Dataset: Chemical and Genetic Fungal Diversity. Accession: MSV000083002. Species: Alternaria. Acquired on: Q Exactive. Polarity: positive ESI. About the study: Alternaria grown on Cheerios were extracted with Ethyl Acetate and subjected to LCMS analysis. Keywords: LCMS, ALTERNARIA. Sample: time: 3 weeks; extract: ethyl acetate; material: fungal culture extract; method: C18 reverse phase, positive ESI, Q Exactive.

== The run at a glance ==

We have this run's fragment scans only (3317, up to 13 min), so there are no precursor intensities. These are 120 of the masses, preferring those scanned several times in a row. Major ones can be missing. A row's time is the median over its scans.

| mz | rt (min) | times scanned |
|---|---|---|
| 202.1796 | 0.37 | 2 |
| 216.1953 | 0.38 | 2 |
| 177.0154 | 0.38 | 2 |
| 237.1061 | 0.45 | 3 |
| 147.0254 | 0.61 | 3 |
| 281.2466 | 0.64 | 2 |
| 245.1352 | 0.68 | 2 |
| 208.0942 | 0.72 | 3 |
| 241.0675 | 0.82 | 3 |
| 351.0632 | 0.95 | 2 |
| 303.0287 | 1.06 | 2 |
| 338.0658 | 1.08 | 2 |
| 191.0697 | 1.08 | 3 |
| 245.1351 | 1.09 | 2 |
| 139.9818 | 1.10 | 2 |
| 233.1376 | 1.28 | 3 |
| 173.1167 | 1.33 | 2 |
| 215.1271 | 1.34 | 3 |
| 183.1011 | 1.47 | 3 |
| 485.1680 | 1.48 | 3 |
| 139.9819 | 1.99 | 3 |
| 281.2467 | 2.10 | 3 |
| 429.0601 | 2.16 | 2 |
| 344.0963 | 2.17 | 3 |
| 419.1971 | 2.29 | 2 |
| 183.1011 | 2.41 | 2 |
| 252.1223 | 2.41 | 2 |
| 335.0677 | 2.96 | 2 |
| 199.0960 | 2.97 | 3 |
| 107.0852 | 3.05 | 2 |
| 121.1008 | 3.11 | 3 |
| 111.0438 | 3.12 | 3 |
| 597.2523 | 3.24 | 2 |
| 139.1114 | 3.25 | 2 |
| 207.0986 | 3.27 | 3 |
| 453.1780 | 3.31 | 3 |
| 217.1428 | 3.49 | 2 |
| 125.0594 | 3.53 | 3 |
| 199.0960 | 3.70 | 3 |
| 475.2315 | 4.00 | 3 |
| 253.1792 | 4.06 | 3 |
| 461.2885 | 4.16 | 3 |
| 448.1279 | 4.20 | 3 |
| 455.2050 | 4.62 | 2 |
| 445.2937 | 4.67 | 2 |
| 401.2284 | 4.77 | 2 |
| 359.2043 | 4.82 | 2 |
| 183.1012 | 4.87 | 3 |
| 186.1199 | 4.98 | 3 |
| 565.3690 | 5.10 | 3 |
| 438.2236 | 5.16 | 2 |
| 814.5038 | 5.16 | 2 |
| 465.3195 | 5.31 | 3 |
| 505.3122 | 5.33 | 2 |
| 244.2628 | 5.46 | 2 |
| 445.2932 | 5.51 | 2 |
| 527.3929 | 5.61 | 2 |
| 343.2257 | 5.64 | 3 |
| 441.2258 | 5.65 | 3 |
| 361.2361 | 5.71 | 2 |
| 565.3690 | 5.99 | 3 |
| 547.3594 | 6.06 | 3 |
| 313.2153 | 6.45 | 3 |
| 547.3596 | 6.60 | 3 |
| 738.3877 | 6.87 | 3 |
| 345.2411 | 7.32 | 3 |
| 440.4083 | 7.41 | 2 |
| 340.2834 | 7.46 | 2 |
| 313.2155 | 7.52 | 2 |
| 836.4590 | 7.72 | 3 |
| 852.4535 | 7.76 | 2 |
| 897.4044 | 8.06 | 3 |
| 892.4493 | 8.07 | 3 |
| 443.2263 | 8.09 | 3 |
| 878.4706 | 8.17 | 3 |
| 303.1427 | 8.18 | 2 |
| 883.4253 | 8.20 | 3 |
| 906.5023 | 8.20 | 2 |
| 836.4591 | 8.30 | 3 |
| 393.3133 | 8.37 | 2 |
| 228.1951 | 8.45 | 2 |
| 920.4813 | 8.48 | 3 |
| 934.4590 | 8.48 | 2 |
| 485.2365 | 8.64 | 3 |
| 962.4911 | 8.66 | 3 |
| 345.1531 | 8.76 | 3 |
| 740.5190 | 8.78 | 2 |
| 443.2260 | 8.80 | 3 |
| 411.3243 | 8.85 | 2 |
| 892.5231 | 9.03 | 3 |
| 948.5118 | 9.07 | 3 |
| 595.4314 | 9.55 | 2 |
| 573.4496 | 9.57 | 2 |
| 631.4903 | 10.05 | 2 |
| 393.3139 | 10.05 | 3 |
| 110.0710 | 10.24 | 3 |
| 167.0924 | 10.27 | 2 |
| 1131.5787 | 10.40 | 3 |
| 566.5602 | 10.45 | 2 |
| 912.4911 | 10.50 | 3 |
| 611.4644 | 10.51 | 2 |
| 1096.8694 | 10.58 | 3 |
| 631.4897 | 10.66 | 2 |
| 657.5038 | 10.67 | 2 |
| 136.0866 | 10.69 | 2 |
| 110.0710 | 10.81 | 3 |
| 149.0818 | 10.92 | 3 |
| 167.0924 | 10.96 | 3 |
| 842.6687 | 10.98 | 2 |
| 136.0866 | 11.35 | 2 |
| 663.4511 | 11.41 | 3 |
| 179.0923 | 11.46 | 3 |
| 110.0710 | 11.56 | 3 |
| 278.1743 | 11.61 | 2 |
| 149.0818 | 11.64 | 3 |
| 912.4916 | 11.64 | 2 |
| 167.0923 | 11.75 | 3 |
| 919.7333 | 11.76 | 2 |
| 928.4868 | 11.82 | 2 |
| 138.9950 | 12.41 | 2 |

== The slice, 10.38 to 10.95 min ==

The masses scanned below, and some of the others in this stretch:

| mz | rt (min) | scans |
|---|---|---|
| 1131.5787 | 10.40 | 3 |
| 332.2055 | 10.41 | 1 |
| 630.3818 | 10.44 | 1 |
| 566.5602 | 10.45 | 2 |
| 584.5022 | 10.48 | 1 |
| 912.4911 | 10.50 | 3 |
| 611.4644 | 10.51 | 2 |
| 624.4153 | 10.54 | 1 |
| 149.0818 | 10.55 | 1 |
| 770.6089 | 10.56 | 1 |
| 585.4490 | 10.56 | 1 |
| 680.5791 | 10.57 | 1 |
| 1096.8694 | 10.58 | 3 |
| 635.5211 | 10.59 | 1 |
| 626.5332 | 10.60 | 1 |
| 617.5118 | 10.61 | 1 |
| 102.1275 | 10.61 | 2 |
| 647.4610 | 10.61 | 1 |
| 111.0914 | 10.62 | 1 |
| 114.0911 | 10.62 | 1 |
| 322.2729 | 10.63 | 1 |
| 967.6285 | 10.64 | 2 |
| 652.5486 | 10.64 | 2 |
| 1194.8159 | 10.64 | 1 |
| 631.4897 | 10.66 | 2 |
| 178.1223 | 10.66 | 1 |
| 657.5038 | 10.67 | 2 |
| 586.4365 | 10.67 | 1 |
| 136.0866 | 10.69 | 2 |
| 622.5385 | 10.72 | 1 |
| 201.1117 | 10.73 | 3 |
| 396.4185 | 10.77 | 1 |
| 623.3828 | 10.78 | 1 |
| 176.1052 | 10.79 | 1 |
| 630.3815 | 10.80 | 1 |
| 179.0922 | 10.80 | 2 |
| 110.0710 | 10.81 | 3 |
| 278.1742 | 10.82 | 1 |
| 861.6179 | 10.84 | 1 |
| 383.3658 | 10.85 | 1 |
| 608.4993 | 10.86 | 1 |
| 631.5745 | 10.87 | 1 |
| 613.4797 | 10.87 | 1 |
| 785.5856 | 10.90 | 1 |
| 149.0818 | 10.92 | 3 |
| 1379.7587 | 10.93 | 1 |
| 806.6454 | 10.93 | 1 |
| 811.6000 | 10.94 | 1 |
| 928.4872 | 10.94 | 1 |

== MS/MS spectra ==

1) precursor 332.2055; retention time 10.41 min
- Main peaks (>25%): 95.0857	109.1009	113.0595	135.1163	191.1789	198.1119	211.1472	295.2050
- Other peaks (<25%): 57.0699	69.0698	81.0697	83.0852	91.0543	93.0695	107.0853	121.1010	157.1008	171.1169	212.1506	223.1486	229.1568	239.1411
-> Best ion formula, uncertain: C16H30NO6+. A better scan would help confirm this.
Fragment ions: 57.0699: C4H9+ | 69.0698: C5H9+ | 81.0697: C6H9+ | 83.0852: C6H11+ | 91.0543: C7H7+ | 93.0695: C7H9+ | 95.0857: C7H11+ | 107.0853: C8H11+ | 109.1009: C8H13+ | 113.0595: C6H9O2+ | 135.1163: C10H15+ | 157.1008: C12H13+ | 171.1169: C13H15+ | 191.1789: C14H23+ | 198.1119: C10H16NO3+

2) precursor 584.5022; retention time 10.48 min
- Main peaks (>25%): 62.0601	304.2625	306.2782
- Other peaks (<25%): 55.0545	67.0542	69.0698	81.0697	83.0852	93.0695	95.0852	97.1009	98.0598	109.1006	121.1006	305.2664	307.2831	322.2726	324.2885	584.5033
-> Ion C38H66NO3+, likely [M+H]+ of C38H65NO3; structure open.
Chance of each structure for C38H65NO3 [M+H]+: 10% CCC=CCC=CCC=CCCCCCCCC(=O)OCCNC(=O)CCCCCCCC=CCC=CCCCCC (in silico) | 5% CCC=CCC=CCC=CCCCCCCCC(=O)N(CCO)C(=O)CCCCCCCC=CCC=CCCCCC (in silico) | 85% other
Fragment ions: 62.0601: C2H8NO+ | 67.0542: C5H7+ | 69.0698: C5H9+ | 81.0697: C6H9+ | 95.0852: C7H11+ | 98.0598: C5H8NO+ | 109.1006: C8H13+ | 304.2625: C20H34NO+ | 306.2782: C20H36NO+ | 322.2726: C20H36NO2+ | 324.2885: C20H38NO2+ | 584.5033: C38H66NO3+ (precursor)

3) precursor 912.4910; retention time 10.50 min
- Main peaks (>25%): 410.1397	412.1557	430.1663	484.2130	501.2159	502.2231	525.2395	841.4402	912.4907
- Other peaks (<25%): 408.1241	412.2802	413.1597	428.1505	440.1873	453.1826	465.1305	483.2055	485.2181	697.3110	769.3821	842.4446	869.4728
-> No confident formula. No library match.

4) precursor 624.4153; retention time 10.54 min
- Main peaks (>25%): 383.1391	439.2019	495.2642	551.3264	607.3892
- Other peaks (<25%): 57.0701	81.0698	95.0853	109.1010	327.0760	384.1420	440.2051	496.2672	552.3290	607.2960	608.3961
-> Best ion formula, uncertain: C38H59NO4P+.
Chance of each structure for C38H55O4P [M+NH4]+: 17% CC(C)(C)c1ccc(OP(=O)(Oc2ccc(C(C)(C)C)cc2C(C)(C)C)Oc2ccc(C(C)(C)C)cc2C(C)(C)C)cc1 (in silico) | 83% other
Fragment ions: 57.0701: C4H9+ | 81.0698: C6H9+ | 95.0853: C7H11+ | 109.1010: C8H13+ | 383.1391: C22H24O4P+ | 439.2019: C26H32O4P+ | 495.2642: C30H40O4P+ | 551.3264: C34H48O4P+ loss of C4H11N | 607.3892: C38H56O4P+ loss of NH3

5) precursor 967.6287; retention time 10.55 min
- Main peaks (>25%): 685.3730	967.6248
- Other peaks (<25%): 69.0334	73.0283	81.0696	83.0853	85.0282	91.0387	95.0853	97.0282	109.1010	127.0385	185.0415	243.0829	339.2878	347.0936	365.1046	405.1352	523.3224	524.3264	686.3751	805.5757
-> Precursor loses C6H10O5 to 805.5757. By mass alone: 97.0282 C5H5O2+, 91.0387 C3H7O3+, 85.0282 C4H5O2+. No confident formula. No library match.

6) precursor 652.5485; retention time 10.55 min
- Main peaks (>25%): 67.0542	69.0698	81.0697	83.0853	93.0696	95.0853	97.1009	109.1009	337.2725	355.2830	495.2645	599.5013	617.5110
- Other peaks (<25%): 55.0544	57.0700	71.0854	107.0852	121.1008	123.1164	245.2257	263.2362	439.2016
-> Best ion formula, uncertain: C39H74NO6+.
Fragment ions: 55.0544: C4H7+ | 57.0700: C4H9+ | 67.0542: C5H7+ | 69.0698: C5H9+ | 71.0854: C5H11+ | 81.0697: C6H9+ | 83.0853: C6H11+ | 93.0696: C7H9+ | 95.0853: C7H11+ | 97.1009: C7H13+ | 107.0852: C8H11+ | 109.1009: C8H13+ | 123.1164: C9H15+ | 245.2257: C18H29+ | 263.2362: C18H31O+ | 337.2725: C21H37O3+ | 355.2830: C21H39O4+ | 599.5013: C39H67O4+ loss of 2 H2O + NH3 | 617.5110: C39H69O5+ loss of H2O + NH3

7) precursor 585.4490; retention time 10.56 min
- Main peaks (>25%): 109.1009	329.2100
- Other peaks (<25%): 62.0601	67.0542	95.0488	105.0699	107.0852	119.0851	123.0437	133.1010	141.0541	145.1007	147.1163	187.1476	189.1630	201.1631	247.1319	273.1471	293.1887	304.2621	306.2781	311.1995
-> Ion C37H61O5+, likely [M+H]+ of C37H60O5; structure open.
Fragment ions: 67.0542: C5H7+ | 95.0488: C6H7O+ | 105.0699: C8H9+ | 107.0852: C8H11+ | 109.1009: C8H13+ | 119.0851: C9H11+ | 123.0437: C7H7O2+ | 133.1010: C10H13+ | 141.0541: C7H9O3+ | 145.1007: C11H13+ | 147.1163: C11H15+ | 187.1476: C14H19+ | 189.1630: C14H21+ | 201.1631: C15H21+ | 247.1319: C15H19O3+ | 273.1471: C17H21O3+ | 293.1887: C21H25O+ | 311.1995: C21H27O2+ | 329.2100: C21H29O3+

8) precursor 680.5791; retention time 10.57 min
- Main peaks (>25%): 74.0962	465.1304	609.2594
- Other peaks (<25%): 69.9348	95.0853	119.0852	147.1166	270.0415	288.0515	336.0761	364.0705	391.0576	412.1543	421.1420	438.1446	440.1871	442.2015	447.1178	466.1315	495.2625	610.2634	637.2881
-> Composition C41H78NO6+; not identified further. A better scan would help confirm this.

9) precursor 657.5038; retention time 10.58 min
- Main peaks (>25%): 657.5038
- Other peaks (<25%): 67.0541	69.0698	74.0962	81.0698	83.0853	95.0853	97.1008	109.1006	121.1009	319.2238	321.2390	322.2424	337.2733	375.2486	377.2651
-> Ion C39H70NaO6+, likely [M+Na]+ of C39H70O6; structure open.
Fragment ions: 67.0541: C5H7+ | 69.0698: C5H9+ | 81.0698: C6H9+ | 83.0853: C6H11+ | 95.0853: C7H11+ | 97.1008: C7H13+ | 109.1006: C8H13+ | 319.2238: C18H32NaO3+ | 321.2390: C18H34NaO3+ | 337.2733: C21H37O3+ | 375.2486: C21H36NaO4+ | 377.2651: C21H38NaO4+ | 657.5038: C39H70NaO6+ (precursor)

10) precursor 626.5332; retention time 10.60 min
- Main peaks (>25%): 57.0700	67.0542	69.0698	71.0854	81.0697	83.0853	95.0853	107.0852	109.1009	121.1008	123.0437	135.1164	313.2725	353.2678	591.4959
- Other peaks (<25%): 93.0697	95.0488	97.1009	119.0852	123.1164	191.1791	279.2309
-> Ion C37H72NO6+, likely [M+NH4]+ of C37H68O6; structure open.
Fragment ions: 57.0700: C4H9+ | 67.0542: C5H7+ | 69.0698: C5H9+ | 71.0854: C5H11+ | 81.0697: C6H9+ | 83.0853: C6H11+ | 93.0697: C7H9+ | 95.0488: C6H7O+ | 95.0853: C7H11+ | 97.1009: C7H13+ | 107.0852: C8H11+ | 109.1009: C8H13+ | 119.0852: C9H11+ | 123.0437: C7H7O2+ | 123.1164: C9H15+ | 135.1164: C10H15+ | 191.1791: C14H23+ | 279.2309: C18H31O2+ | 313.2725: C19H37O3+ | 353.2678: C21H37O4+ | 591.4959: C37H67O5+ loss of H2O + NH3

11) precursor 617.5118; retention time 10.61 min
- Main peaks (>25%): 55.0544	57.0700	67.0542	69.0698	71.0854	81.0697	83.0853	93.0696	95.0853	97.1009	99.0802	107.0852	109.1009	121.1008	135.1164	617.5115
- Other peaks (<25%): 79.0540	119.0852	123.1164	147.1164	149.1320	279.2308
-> Best ion formula, uncertain: C39H69O5+.
Fragment ions: 55.0544: C4H7+ | 57.0700: C4H9+ | 67.0542: C5H7+ | 69.0698: C5H9+ | 71.0854: C5H11+ | 79.0540: C6H7+ | 81.0697: C6H9+ | 83.0853: C6H11+ | 93.0696: C7H9+ | 95.0853: C7H11+ | 97.1009: C7H13+ | 99.0802: C6H11O+ | 107.0852: C8H11+ | 109.1009: C8H13+ | 119.0852: C9H11+ | 123.1164: C9H15+ | 135.1164: C10H15+ | 147.1164: C11H15+ | 149.1320: C11H17+ | 279.2308: C18H31O2+ | 617.5115: C39H69O5+ (precursor)

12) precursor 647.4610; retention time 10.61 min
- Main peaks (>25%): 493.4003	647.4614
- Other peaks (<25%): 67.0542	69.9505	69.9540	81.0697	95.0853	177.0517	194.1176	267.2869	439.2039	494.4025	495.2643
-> Comes out with scan 10, and together they fit one molecule, C37H68O6, as [M+NH4]+ there and [M+K]+ here. So this ion is probably C37H68KO6+.
Fragment ions: 81.0697: C6H9+ | 493.4003: C29H58KO3+ | 647.4614: C37H68KO6+ (precursor)

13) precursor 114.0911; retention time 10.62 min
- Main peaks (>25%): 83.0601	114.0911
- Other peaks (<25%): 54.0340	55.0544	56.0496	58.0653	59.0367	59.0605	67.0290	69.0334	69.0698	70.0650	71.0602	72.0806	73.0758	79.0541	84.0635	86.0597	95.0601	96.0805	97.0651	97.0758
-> Ion C6H12NO+, likely [M+H]+ of C6H11NO; structure open.

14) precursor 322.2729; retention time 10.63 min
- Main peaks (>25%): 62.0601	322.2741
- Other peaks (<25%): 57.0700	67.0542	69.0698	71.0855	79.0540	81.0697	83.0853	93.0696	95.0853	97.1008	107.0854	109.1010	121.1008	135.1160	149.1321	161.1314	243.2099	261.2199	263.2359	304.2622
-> A weak lead: NAE 18:3, C20H35NO2, [M+H]+.
Fragment ions: 57.0700: C4H9+ | 62.0601: C2H8NO+ | 67.0542: C5H7+ | 69.0698: C5H9+ | 79.0540: C6H7+ | 81.0697: C6H9+ | 83.0853: C6H11+ | 93.0696: C7H9+ | 95.0853: C7H11+ | 107.0854: C8H11+ | 109.1010: C8H13+ | 135.1160: C10H15+ | 149.1321: C11H17+ | 243.2099: C18H27+ | 261.2199: C18H29O+ loss of C2H7NO | 263.2359: C18H31O+ loss of C2H5NO | 322.2741: C20H36NO2+ (precursor)

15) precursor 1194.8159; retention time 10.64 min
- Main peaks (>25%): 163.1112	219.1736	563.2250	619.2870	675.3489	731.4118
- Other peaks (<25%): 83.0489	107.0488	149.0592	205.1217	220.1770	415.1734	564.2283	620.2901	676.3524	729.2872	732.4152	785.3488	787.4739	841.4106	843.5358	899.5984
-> Likely Antioxidant 1010, CC(C)(C)c1cc(CCC(=O)OCC(COC(=O)CCc2cc(C(C)(C)C)c(O)c(C(C)(C)C)c2)(COC(=O)CCc2cc(C(C)(C)C)c(O)c(C(C)(C)C)c2)COC(=O)CCc2cc(C(C)(C)C)c(O)c(C(C)(C)C)c2)cc(C(C)(C)C)c1O (C73H108O12, [M+NH4]+).
Chance of each structure for C73H108O12 [M+NH4]+: 85% Antioxidant 1010, CC(C)(C)c1cc(CCC(=O)OCC(COC(=O)CCc2cc(C(C)(C)C)c(O)c(C(C)(C)C)c2)(COC(=O)CCc2cc(C(C)(C)C)c(O)c(C(C)(C)C)c2)COC(=O)CCc2cc(C(C)(C)C)c(O)c(C(C)(C)C)c2)cc(C(C)(C)C)c1O | 15% other
Fragment ions: 83.0489: C5H7O+ | 107.0488: C7H7O+ hydroxybenzyl | 149.0592: C9H9O2+ | 163.1112: C11H15O+ | 205.1217: C13H17O2+ | 219.1736: C15H23O+ | 415.1734: C23H27O7+ | 675.3489: C40H51O9+ | 729.2872: C41H45O12+ | 731.4118: C44H59O9+ | 785.3488: C45H53O12+ | 787.4739: C48H67O9+ | 843.5358: C52H75O9+ | 899.5984: C56H83O9+

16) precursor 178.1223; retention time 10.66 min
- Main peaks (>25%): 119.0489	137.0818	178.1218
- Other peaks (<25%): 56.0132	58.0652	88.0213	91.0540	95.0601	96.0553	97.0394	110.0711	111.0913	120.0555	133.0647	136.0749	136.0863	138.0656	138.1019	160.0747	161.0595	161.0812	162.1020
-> Composition C11H16NO+; not identified further.

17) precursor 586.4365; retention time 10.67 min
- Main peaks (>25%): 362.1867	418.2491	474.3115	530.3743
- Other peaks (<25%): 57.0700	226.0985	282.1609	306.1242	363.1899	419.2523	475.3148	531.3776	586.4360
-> Ion C36H61NO3P+, likely [M+H]+ of C36H60NO3P; structure open.
Chance of each structure for C36H60NO3P [M+H]+: 11% CCCCN(CCCC)P(=O)(Oc1ccc(C(C)(C)C)cc1C(C)(C)C)Oc1ccc(C(C)(C)C)cc1C(C)(C)C (in silico) | 3% CC(C)(C)c1cc(C(C)(C)C)c(OP(N)(=O)Oc2c(C(C)(C)C)cc(C(C)(C)C)cc2C(C)(C)C)c(C(C)(C)C)c1 (in silico) | 86% other
Fragment ions: 57.0700: C4H9+ | 306.1242: C16H21NO3P+ | 362.1867: C20H29NO3P+ | 418.2491: C24H37NO3P+ | 474.3115: C28H45NO3P+ | 530.3743: C32H53NO3P+ loss of C4H8 | 586.4360: C36H61NO3P+ (precursor)

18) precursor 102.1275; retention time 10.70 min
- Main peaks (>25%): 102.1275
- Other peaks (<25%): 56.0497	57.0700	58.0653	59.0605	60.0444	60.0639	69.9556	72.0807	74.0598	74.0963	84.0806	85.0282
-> Tentatively Triethylamine, CCN(CC)CC (C6H15N, [M+H]+). Likely class: Organonitrogen compounds.
Chance of each structure for C6H15N [M+H]+: 61% Triethylamine, CCN(CC)CC | 4% N,N-dimethylbutylamine, CCCCN(C)C | 3% hexylamine, CCCCCCN | 32% other
Fragment ions: 57.0700: C4H9+ loss of C2H7N | 58.0653: C3H8N+ loss of C3H8 | 72.0807: C4H10N+ loss of C2H6 | 74.0963: C4H12N+ loss of C2H4 | 102.1275: C6H16N+ (precursor)

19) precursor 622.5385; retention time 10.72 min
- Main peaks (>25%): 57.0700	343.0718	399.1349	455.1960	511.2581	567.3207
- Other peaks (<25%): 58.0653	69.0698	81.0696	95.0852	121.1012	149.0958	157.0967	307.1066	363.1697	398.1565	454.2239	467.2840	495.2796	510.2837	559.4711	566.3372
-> Composition C38H72NO5+; not identified further. A better scan would help confirm this. Some main peaks are unassigned, so the spectrum may be mixed.

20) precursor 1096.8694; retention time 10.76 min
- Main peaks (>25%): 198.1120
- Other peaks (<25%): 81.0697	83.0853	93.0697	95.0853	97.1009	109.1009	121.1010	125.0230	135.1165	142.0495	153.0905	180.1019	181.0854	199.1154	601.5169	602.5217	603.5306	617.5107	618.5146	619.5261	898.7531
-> By mass alone: 109.1009 C8H13+, 95.0853 C7H11+, 81.0697 C6H9+. No confident formula. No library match.

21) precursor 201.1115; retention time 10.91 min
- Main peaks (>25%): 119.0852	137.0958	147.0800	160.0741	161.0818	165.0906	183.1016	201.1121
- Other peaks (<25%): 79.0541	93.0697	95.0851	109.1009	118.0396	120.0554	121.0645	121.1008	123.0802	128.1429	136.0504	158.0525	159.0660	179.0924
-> Ion C10H17O4+, likely [M+H]+ of C10H16O4; structure open.
Fragment ions: 79.0541: C6H7+ | 93.0697: C7H9+ | 95.0851: C7H11+ | 109.1009: C8H13+ loss of C2H4O4 | 119.0852: C9H11+ | 121.0645: C8H9O+ | 123.0802: C8H11O+ loss of C2H6O3 | 137.0958: C9H13O+ loss of CH2O2 + H2O | 147.0800: C10H11O+ loss of 3 H2O | 165.0906: C10H13O2+ loss of 2 H2O | 183.1016: C10H15O3+ loss of H2O | 201.1121: C10H17O4+ (precursor)

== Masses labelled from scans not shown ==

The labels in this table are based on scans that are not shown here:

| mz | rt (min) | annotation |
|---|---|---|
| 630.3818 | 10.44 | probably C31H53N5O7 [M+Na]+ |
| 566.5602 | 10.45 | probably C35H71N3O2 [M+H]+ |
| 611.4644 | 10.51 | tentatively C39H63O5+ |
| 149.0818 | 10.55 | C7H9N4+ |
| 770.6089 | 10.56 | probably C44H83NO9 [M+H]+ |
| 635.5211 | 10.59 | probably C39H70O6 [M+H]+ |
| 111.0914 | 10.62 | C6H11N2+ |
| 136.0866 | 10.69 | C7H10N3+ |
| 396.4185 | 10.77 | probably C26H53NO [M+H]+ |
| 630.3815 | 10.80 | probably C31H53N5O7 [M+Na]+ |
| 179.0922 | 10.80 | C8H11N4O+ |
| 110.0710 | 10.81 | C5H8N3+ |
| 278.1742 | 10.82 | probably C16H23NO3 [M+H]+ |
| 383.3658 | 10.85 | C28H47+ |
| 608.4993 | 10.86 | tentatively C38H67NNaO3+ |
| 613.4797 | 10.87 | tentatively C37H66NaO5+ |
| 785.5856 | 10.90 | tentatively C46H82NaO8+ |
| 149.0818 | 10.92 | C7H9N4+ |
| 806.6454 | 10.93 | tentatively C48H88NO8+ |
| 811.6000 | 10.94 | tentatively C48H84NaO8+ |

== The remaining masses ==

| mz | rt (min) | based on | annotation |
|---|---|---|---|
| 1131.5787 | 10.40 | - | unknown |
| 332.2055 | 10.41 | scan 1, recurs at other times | tentatively C16H30NO6+ (perhaps background, or a peak's tail) |
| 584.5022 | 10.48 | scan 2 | probably C38H65NO3 [M+H]+ |
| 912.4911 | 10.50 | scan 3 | unknown |
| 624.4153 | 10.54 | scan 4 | tentatively C38H59NO4P+ |
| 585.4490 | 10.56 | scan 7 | probably C37H60O5 [M+H]+ |
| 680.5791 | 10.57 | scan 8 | probably C41H78NO6+ |
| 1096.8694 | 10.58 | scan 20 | unknown |
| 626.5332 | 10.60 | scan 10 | probably C37H68O6 [M+NH4]+ |
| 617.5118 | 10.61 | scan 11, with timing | probably [M+H-H2O]+ of the molecule that gives 635.5211 (C39H70O6) |
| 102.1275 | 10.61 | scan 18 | tentatively Triethylamine, C6H15N [M+H]+, usually a lab contaminant |
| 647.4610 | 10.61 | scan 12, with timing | probably [M+K]+ of the molecule that gives 626.5332 (C37H68O6) |
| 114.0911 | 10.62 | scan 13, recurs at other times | probably C6H11NO [M+H]+ (perhaps background, or a peak's tail) |
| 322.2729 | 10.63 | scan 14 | tentatively NAE 18:3, C20H35NO2 [M+H]+ |
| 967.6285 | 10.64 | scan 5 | unknown |
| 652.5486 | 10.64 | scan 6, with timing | probably [M+NH4]+ of the molecule that gives 657.5038 (C39H70O6) |
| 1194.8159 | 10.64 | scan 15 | likely Antioxidant 1010, C73H108O12 [M+NH4]+, usually a lab contaminant |
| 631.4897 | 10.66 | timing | probably [M+Na]+ of the molecule that gives 626.5332 (C37H68O6) |
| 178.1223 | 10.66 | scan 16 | probably C11H16NO+ |
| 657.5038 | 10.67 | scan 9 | probably C39H70O6 [M+Na]+ |
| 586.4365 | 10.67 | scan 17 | probably C36H60NO3P [M+H]+ |
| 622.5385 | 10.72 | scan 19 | probably C38H72NO5+ (the spectrum may be mixed) |
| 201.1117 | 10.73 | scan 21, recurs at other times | probably C10H16O4 [M+H]+ (perhaps background, or a peak's tail) |
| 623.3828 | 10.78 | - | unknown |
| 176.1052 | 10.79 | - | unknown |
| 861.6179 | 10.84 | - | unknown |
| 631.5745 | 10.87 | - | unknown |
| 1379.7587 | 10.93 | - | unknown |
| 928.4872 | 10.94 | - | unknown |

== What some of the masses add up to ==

- At 10.59 min, 2 masses probably come from one molecule, C39H70O6: 635.5211 [M+H]+ and 617.5118 [M+H-H2O]+.
- At 10.60 min, 3 masses probably come from one molecule, C37H68O6: 626.5332 [M+NH4]+, 631.4897 [M+Na]+ and 647.4610 [M+K]+.
- At 10.67 min, 2 masses probably come from one molecule, C39H70O6: 657.5038 [M+Na]+ and 652.5486 [M+NH4]+.